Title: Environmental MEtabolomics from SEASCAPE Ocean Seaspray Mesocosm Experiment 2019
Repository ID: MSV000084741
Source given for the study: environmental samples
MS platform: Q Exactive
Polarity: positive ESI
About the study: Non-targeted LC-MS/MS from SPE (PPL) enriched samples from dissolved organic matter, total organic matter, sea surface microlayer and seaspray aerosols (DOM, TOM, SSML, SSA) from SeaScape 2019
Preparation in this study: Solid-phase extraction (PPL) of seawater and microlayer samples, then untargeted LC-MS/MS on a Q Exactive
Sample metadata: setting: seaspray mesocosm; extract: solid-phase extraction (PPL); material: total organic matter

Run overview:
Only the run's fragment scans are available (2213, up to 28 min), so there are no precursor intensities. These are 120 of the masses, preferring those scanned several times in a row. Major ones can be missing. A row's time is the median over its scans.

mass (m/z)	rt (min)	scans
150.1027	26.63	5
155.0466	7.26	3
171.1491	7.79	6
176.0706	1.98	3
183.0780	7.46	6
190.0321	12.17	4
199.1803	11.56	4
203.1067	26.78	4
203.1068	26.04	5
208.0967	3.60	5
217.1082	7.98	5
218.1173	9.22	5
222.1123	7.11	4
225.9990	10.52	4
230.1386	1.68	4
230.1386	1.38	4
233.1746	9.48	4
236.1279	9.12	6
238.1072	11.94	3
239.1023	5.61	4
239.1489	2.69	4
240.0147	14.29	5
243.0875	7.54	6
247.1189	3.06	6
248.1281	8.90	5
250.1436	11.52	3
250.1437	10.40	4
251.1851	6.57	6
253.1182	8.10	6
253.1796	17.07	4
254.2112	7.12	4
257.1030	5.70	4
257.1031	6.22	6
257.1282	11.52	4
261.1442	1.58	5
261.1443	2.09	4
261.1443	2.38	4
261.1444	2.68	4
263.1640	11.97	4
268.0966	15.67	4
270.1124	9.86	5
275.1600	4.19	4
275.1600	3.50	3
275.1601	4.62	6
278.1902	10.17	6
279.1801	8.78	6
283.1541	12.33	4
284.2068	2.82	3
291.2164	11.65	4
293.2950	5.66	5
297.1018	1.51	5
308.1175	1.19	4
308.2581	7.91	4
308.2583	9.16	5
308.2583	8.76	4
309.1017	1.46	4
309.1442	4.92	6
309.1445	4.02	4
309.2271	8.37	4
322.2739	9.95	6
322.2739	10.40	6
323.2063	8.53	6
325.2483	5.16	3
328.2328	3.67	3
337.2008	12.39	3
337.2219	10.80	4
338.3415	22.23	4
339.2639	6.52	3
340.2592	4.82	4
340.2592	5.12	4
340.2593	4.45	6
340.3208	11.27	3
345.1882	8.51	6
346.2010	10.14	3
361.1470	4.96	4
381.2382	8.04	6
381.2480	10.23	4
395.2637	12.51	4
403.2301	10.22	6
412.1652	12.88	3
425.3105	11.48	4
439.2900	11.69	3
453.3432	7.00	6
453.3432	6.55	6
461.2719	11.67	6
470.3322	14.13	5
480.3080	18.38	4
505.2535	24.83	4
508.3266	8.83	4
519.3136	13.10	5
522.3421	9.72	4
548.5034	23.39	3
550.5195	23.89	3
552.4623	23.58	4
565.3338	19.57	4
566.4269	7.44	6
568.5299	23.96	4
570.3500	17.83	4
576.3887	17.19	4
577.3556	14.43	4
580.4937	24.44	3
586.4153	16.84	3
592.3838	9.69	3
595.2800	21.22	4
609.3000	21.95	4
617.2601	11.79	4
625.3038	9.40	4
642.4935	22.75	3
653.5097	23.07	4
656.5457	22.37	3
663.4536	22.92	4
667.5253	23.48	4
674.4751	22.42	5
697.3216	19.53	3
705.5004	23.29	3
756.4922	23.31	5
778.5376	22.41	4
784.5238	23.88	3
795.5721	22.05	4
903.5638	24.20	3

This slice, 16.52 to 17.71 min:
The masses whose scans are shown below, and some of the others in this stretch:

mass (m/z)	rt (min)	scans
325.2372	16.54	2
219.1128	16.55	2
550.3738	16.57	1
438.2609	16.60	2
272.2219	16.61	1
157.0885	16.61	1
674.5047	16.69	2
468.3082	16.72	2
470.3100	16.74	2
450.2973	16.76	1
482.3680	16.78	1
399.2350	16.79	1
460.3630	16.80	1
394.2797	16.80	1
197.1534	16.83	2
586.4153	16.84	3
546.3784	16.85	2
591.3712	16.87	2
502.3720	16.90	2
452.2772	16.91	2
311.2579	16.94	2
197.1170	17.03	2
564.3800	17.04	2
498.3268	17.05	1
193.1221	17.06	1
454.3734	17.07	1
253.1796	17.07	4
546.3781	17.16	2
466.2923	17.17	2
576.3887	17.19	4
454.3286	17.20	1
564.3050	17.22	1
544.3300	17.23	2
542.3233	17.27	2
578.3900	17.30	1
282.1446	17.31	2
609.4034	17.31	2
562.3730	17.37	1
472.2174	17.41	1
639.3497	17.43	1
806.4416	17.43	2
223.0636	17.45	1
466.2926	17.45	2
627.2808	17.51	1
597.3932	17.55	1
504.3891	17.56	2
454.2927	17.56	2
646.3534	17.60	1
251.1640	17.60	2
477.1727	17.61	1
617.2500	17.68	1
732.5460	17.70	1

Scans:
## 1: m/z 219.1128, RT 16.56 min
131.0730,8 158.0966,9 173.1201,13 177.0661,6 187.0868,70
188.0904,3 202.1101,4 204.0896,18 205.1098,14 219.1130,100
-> C12H15N2O2+; most likely C12H14N2O2 as [M+H]+. No structure assigned.
Assigned peaks:
131.0730 C9H9N+•
158.0966 C11H12N+ (loss of CH3NO2)
177.0661 C9H9N2O2+ (loss of C3H6)
187.0868 C11H11N2O+ (loss of CH4O)
204.0896 C11H12N2O2+•
219.1130 C12H15N2O2+ (precursor)
Chance of each structure for C12H14N2O2 [M+H]+:
2,2,4-trimethyl-6-nitro-1H-quinoline, CC1=CC(C)(C)Nc2ccc([N+](=O)[O-])cc21 0.31
2,2,4-trimethyl-7-nitro-1H-quinoline, CC1=CC(C)(C)Nc2cc([N+](=O)[O-])ccc21 0.21
1,3,3-trimethyl-2-methylidene-5-nitroindole, C=C1N(C)c2ccc([N+](=O)[O-])cc2C1(C)C 0.06
none of these 0.42

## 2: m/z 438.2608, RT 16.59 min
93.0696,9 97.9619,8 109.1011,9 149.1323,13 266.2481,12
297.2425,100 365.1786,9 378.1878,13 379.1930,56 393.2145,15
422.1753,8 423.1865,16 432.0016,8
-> Fragments are those of a lysophosphatidylethanolamine. Mass fits LPE 15:1, C20H40NO7P, as [M+H]+.
Assigned peaks:
93.0696 C7H9+
109.1011 C8H13+
149.1323 C11H17+
266.2481 C17H32NO+
297.2425 C18H33O3+

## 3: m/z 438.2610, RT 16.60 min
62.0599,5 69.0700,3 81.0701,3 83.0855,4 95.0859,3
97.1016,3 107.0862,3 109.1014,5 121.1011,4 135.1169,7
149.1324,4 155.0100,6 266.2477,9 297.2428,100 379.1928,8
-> Level 3: LPE 15:1 | C20H40NO7P | [M+H]+. Double-bond position and branching are not determined.
Assigned peaks:
62.0599 C2H8NO+
109.1014 C8H13+
121.1011 C9H13+
135.1169 C10H15+
149.1324 C11H17+
155.0100 C3H8O5P+
266.2477 C17H32NO+
297.2428 C18H33O3+

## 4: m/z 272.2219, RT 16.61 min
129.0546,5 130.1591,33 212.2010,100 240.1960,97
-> Composition C15H30NO3+; not identified further. Class: Fatty Acyls.
Assigned peaks:
129.0546 C6H9O3+
130.1591 C8H20N+
212.2010 C13H26NO+ (loss of C2H4O2)
240.1960 C14H26NO2+ (loss of CH4O)

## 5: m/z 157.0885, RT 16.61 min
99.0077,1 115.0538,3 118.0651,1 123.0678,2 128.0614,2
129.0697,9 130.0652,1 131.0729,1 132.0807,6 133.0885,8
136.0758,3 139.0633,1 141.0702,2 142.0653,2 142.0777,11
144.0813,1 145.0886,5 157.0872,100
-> Small ions: 142.0653 C10H8N+, 141.0702 C11H9+, 130.0652 C9H8N+, 129.0697 C10H9+, 118.0651 C8H8N+, 115.0538 C9H7+.

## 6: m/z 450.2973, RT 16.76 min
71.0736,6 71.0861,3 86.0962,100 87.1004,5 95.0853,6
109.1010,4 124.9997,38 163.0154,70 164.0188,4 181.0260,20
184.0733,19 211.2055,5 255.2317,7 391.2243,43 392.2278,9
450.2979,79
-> Composition C22H45NO6P+; not identified further. Class: Glycerophospholipids.
Assigned peaks:
86.0962 C5H12N+
95.0853 C7H11+
109.1010 C8H13+
124.9997 C2H6O4P+
163.0154 C5H8O4P+
181.0260 C5H10O5P+
184.0733 C5H15NO4P+
211.2055 C14H27O+
255.2317 C16H31O2+
391.2243 C19H36O6P+ (loss of C3H9N)
450.2979 C22H45NO6P+ (precursor)

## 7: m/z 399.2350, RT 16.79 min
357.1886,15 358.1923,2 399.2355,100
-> Tentative composition C19H36NaO7+.
Assigned peaks:
357.1886 C16H30NaO7+ (loss of C3H6)
399.2355 C19H36NaO7+ (precursor)

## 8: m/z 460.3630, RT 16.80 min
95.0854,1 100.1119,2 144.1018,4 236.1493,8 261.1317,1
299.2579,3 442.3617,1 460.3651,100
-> LDGTS 15:0, C25H49NO6, [M+H]+; lyso-DGTS or lyso-DGTA betaine lipid by its class-specific fragments.
Assigned peaks:
95.0854 C7H11+
100.1119 C6H14N+
144.1018 C7H14NO2+
236.1493 C10H22NO5+
299.2579 C18H35O3+
460.3651 C25H50NO6+ (precursor)

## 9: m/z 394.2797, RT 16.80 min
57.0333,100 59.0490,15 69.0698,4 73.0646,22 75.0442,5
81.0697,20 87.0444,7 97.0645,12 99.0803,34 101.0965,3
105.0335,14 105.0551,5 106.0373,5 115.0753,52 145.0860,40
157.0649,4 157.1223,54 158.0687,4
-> C19H40NO7+; most likely C19H36O7 as [M+NH4]+. No structure assigned.
Assigned peaks:
57.0333 C3H5O+
59.0490 C3H7O+
73.0646 C4H9O+
75.0442 C3H7O2+
81.0697 C6H9+
87.0444 C4H7O2+
97.0645 C6H9O+
99.0803 C6H11O+
105.0335 C7H5O+
105.0551 C4H9O3+
115.0753 C6H11O2+
145.0860 C7H13O3+
157.0649 C11H9O+
157.1223 C9H17O2+

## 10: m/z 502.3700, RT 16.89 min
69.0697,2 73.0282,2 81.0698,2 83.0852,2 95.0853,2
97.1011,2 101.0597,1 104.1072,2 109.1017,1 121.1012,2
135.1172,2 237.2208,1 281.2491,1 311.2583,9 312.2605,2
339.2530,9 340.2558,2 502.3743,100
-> Small ions: 135.1172 C10H15+, 121.1012 C9H13+, 104.1072 C5H14NO+, 101.0597 C5H9O2+, 97.1011 C7H13+, 95.0853 C7H11+, 83.0852 C6H11+, 81.0698 C6H9+, 73.0282 C3H5O2+, 69.0697 C5H9+.

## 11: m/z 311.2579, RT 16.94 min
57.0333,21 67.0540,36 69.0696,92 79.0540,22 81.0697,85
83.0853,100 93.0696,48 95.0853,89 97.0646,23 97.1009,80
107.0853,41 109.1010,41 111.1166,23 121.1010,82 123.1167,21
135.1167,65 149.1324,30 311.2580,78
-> Composition C19H35O3+; not identified further. Class: Glycerolipids. Possibly formed in the source.
Assigned peaks:
57.0333 C3H5O+
67.0540 C5H7+
69.0696 C5H9+
79.0540 C6H7+
81.0697 C6H9+
83.0853 C6H11+
93.0696 C7H9+
95.0853 C7H11+
97.0646 C6H9O+
97.1009 C7H13+
107.0853 C8H11+
109.1010 C8H13+
111.1166 C8H15+
121.1010 C9H13+
123.1167 C9H15+
135.1167 C10H15+
149.1324 C11H17+
311.2580 C19H35O3+ (precursor)

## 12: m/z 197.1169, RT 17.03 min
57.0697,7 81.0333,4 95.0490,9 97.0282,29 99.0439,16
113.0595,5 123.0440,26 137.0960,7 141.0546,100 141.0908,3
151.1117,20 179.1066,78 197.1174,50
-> Composition C11H17O3+; not identified further.
Assigned peaks:
57.0697 C4H9+
95.0490 C6H7O+
97.0282 C5H5O2+
99.0439 C5H7O2+ (loss of C6H10O)
113.0595 C6H9O2+ (loss of C5H8O)
123.0440 C7H7O2+ (loss of C4H10O)
137.0960 C9H13O+ (loss of C2H4O2)
141.0546 C7H9O3+ (loss of C4H8)
151.1117 C10H15O+ (loss of CH2O2)
179.1066 C11H15O2+ (loss of H2O)
197.1174 C11H17O3+ (precursor)

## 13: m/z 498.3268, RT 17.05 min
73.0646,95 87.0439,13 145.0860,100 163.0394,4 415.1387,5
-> C23H48NO10+; most likely C23H44O10 as [M+NH4]+. No structure assigned. Class: Carboxylic acids and derivatives.
Assigned peaks:
73.0646 C4H9O+
87.0439 C4H7O2+
145.0860 C7H13O3+

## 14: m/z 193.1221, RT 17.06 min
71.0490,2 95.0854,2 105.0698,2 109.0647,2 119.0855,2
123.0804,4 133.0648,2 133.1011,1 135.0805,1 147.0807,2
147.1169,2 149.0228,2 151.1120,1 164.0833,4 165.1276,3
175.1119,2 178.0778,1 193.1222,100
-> Composition C12H17O2+; not identified further.
Assigned peaks:
71.0490 C4H7O+
95.0854 C7H11+ (loss of C5H6O2)
105.0698 C8H9+ (loss of C4H8O2)
109.0647 C7H9O+ (loss of C5H8O)
119.0855 C9H11+ (loss of C3H6O2)
123.0804 C8H11O+ (loss of C4H6O)
133.0648 C9H9O+ (loss of C3H8O)
133.1011 C10H13+ (loss of C2H4O2)
135.0805 C9H11O+ (loss of C3H6O)
147.0807 C10H11O+ (loss of C2H6O)
147.1169 C11H15+ (loss of CH2O2)
151.1120 C10H15O+ (loss of C2H2O)
164.0833 C10H12O2+•
165.1276 C11H17O+ (loss of CO)
175.1119 C12H15O+ (loss of H2O)
193.1222 C12H17O2+ (precursor)

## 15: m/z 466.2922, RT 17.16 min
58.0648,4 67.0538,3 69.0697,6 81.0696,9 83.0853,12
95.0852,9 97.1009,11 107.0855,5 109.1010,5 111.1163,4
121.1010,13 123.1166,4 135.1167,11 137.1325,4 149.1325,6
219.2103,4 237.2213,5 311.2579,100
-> Composition C22H45NO7P+; not identified further. Class: Glycerophospholipids.
Assigned peaks:
58.0648 C3H8N+
69.0697 C5H9+
81.0696 C6H9+
83.0853 C6H11+
95.0852 C7H11+
97.1009 C7H13+
107.0855 C8H11+
109.1010 C8H13+
121.1010 C9H13+
135.1167 C10H15+
137.1325 C10H17+
149.1325 C11H17+
219.2103 C16H27+
237.2213 C16H29O+
311.2579 C19H35O3+

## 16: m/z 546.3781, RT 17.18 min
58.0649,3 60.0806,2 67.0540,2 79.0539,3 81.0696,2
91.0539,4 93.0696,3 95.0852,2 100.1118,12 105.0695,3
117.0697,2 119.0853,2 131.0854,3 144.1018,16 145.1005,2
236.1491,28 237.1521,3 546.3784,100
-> LDGTS 22:6, C32H51NO6, [M+H]+; lyso-DGTS or lyso-DGTA betaine lipid by its class-specific fragments. The chain is known only by its carbons and double bonds.
Assigned peaks:
58.0649 C3H8N+
67.0540 C5H7+
79.0539 C6H7+
81.0696 C6H9+
91.0539 C7H7+
93.0696 C7H9+
95.0852 C7H11+
100.1118 C6H14N+
105.0695 C8H9+
117.0697 C9H9+
119.0853 C9H11+
131.0854 C10H11+
144.1018 C7H14NO2+
145.1005 C11H13+
236.1491 C10H22NO5+
546.3784 C32H52NO6+ (precursor)

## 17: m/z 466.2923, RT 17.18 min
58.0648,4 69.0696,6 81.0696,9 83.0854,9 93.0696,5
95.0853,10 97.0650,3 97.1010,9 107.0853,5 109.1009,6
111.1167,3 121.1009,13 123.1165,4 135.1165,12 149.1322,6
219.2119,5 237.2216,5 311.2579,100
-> Composition C22H45NO7P+; not identified further. Class: Glycerophospholipids.
Assigned peaks:
69.0696 C5H9+
81.0696 C6H9+
83.0854 C6H11+
93.0696 C7H9+
95.0853 C7H11+
97.1010 C7H13+
107.0853 C8H11+
109.1009 C8H13+
121.1009 C9H13+
123.1165 C9H15+
135.1165 C10H15+
149.1322 C11H17+
237.2216 C16H29O+
311.2579 C19H35O3+

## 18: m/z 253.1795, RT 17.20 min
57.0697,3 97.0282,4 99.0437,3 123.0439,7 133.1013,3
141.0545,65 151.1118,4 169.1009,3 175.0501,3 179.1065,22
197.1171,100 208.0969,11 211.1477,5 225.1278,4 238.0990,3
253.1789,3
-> C15H25O3+; most likely C15H24O3 as [M+H]+. No structure assigned.
Assigned peaks:
97.0282 C5H5O2+
123.0439 C7H7O2+
141.0545 C7H9O3+
179.1065 C11H15O2+ (loss of C4H10O)
197.1171 C11H17O3+ (loss of C4H8)
253.1789 C15H25O3+ (precursor)

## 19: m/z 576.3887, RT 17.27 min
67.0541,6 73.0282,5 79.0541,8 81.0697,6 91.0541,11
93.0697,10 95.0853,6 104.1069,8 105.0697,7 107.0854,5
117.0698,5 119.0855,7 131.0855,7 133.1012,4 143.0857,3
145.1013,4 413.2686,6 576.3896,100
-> Composition C33H54NO7+; not identified further.
Assigned peaks:
67.0541 C5H7+
73.0282 C3H5O2+
79.0541 C6H7+
81.0697 C6H9+
91.0541 C7H7+
93.0697 C7H9+
95.0853 C7H11+
104.1069 C5H14NO+
105.0697 C8H9+
107.0854 C8H11+
117.0698 C9H9+
119.0855 C9H11+
131.0855 C10H11+
133.1012 C10H13+
143.0857 C11H11+
145.1013 C11H13+
413.2686 C26H37O4+
576.3896 C33H54NO7+ (precursor)

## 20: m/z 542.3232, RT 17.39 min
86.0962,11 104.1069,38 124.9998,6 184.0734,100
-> [M+H]+ of LPC 20:5, C28H48NO7P (rule-based lipid annotation).
Assigned peaks:
86.0962 C5H12N+
104.1069 C5H14NO+
124.9998 C2H6O4P+
184.0734 C5H15NO4P+

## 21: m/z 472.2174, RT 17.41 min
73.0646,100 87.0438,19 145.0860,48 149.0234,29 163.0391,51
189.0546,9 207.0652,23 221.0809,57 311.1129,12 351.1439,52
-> C22H34NO10+; most likely C22H30O10 as [M+NH4]+. No structure assigned.
Assigned peaks:
73.0646 C4H9O+
87.0438 C4H7O2+
145.0860 C7H13O3+
149.0234 C8H5O3+
163.0391 C9H7O3+
189.0546 C11H9O3+
207.0652 C11H11O4+
221.0809 C12H13O4+
311.1129 C15H19O7+
351.1439 C18H23O7+

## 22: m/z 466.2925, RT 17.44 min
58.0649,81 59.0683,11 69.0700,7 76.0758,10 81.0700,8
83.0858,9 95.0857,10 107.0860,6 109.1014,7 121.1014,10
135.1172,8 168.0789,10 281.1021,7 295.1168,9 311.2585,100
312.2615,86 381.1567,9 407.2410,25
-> C22H45NO7P+; most likely C22H44NO7P as [M+H]+. No structure assigned.
Assigned peaks:
58.0649 C3H8N+
69.0700 C5H9+
76.0758 C3H10NO+
81.0700 C6H9+
83.0858 C6H11+
95.0857 C7H11+
107.0860 C8H11+
109.1014 C8H13+
121.1014 C9H13+
135.1172 C10H15+
168.0789 C5H15NO3P+
311.2585 C19H35O3+
Chance of each structure for C22H44NO7P [M+H]+:
CCCCCCC=CCCCCCCCC(=O)OCC(O)COP(=O)(O)OCCNC (in silico) 0.21
none of these 0.79

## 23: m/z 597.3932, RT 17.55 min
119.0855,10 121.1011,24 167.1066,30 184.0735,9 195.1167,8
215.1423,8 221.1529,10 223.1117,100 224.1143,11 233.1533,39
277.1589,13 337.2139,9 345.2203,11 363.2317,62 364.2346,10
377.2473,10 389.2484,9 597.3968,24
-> Composition C40H53O4+; not identified further.
Assigned peaks:
119.0855 C9H11+
121.1011 C9H13+
167.1066 C10H15O2+
195.1167 C15H15+
215.1423 C15H19O+
221.1529 C14H21O2+
223.1117 C16H15O+
233.1533 C15H21O2+
277.1589 C20H21O+
345.2203 C25H29O+
363.2317 C25H31O2+
377.2473 C26H33O2+
389.2484 C27H33O2+
597.3968 C40H53O4+ (precursor)

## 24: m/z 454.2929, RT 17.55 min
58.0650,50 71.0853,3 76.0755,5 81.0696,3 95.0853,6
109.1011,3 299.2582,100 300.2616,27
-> C21H45NO7P+; most likely C21H44NO7P as [M+H]+. No structure assigned. Class: Glycerophospholipids.
Assigned peaks:
58.0650 C3H8N+
76.0755 C3H10NO+
95.0853 C7H11+
299.2582 C18H35O3+
Chance of each structure for C21H44NO7P [M+H]+:
CCC(C)CCCCCCCCCCC(=O)OCC(O)COP(=O)(O)OCCNC 0.14
CCCCCCCCCCCCCCC(=O)OCC(O)COP(=O)(O)OCCNC (in silico) 0.12
none of these 0.74

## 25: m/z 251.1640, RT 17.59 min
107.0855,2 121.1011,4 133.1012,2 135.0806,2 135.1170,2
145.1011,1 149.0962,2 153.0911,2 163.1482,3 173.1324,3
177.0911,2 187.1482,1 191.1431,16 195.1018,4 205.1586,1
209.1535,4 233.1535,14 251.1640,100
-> C15H23O3+; most likely C15H22O3 as [M+H]+. No structure assigned.
Assigned peaks:
107.0855 C8H11+
121.1011 C9H13+
133.1012 C10H13+
135.0806 C9H11O+
135.1170 C10H15+
145.1011 C11H13+
149.0962 C10H13O+
153.0911 C9H13O2+ (loss of C6H10O)
163.1482 C12H19+ (loss of C3H4O3)
173.1324 C13H17+ (loss of C2H6O3)
177.0911 C11H13O2+ (loss of C4H10O)
187.1482 C14H19+ (loss of CH2O2 + H2O)
191.1431 C13H19O+ (loss of C2H4O2)
195.1018 C11H15O3+ (loss of C4H8)
205.1586 C14H21O+ (loss of CH2O2)
209.1535 C13H21O2+ (loss of C2H2O)
233.1535 C15H21O2+ (loss of H2O)
251.1640 C15H23O3+ (precursor)

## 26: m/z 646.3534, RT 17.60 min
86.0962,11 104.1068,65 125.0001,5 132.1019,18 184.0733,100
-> Small ions: 132.1019 C6H14NO2+, 104.1068 C5H14NO+, 86.0962 C5H12N+.

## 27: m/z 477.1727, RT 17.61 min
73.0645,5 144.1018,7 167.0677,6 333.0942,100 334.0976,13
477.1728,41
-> Composition C22H30NaO10+; not identified further.
Assigned peaks:
73.0645 C4H9O+
167.0677 C7H12NaO3+
333.0942 C15H18NaO7+
477.1728 C22H30NaO10+ (precursor)

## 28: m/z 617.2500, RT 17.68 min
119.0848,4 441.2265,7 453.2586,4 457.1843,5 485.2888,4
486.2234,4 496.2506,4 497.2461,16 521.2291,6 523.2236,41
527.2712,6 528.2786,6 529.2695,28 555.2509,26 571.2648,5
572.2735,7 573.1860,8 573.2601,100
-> Tentative composition C33H35N4O8+. What was isolated is the M+2 isotope of that ion.

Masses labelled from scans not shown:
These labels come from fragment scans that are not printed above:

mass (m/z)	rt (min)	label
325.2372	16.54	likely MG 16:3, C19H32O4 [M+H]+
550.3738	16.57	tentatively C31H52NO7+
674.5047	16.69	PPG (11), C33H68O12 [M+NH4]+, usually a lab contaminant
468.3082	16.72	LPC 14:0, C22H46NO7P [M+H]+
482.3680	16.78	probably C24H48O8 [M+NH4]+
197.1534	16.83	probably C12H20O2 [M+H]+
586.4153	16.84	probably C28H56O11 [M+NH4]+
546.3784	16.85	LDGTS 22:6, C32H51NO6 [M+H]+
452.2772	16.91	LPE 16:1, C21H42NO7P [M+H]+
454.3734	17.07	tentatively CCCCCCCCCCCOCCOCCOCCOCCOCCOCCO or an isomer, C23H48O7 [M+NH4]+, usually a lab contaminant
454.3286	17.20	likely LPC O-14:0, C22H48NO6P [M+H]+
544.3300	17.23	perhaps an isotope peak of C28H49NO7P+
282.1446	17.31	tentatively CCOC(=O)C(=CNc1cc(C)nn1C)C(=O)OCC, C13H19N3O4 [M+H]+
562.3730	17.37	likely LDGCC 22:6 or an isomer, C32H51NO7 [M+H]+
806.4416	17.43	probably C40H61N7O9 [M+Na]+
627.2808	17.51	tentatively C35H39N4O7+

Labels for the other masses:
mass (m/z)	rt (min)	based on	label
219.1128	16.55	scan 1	probably C12H14N2O2 [M+H]+
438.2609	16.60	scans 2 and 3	LPE 15:1, C20H40NO7P [M+H]+
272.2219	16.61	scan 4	C15H30NO3+
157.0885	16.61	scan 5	no label
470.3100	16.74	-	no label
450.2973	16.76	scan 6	C22H45NO6P+
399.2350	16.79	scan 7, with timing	probably [M+Na]+ of the molecule that gives 394.2797 (C19H36O7)
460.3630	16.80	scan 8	LDGTS 15:0, C25H49NO6 [M+H]+
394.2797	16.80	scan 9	probably C19H36O7 [M+NH4]+
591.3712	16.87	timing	probably [M+Na]+ of the molecule that gives 586.4153 (C28H56O11)
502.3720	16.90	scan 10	no label
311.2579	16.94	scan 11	C19H35O3+
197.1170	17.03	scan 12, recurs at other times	C11H17O3+ (perhaps background, or a peak's tail)
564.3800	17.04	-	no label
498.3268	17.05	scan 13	probably C23H44O10 [M+NH4]+
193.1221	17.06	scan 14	C12H17O2+
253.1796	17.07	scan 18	probably C15H24O3 [M+H]+
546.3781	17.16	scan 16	LDGTS 22:6, C32H51NO6 [M+H]+
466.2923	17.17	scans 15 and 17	C22H45NO7P+
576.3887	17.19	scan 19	C33H54NO7+
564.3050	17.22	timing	probably [M+Na]+ of the molecule that gives 542.3233 (LPC 20:5)
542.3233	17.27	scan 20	LPC 20:5, C28H48NO7P [M+H]+
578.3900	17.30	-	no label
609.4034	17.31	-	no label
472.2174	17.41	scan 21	probably C22H30O10 [M+NH4]+
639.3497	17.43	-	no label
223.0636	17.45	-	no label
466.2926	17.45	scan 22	probably C22H44NO7P [M+H]+
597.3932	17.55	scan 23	C40H53O4+
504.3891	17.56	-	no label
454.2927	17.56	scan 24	probably C21H44NO7P [M+H]+
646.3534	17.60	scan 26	no label
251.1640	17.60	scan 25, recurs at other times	probably C15H22O3 [M+H]+ (perhaps background, or a peak's tail)
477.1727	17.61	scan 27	C22H30NaO10+
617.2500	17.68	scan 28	perhaps an isotope peak of C33H35N4O8+
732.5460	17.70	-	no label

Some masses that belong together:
- At 16.80 min, 2 masses probably come from one molecule, C19H36O7: 394.2797 [M+NH4]+ and 399.2350 [M+Na]+.
- At 16.84 min, 2 masses probably come from one molecule, C28H56O11: 586.4153 [M+NH4]+ and 591.3712 [M+Na]+.
- At 17.27 min, 2 masses probably come from one molecule, LPC 20:5 (C28H48NO7P): 542.3233 [M+H]+ and 564.3050 [M+Na]+.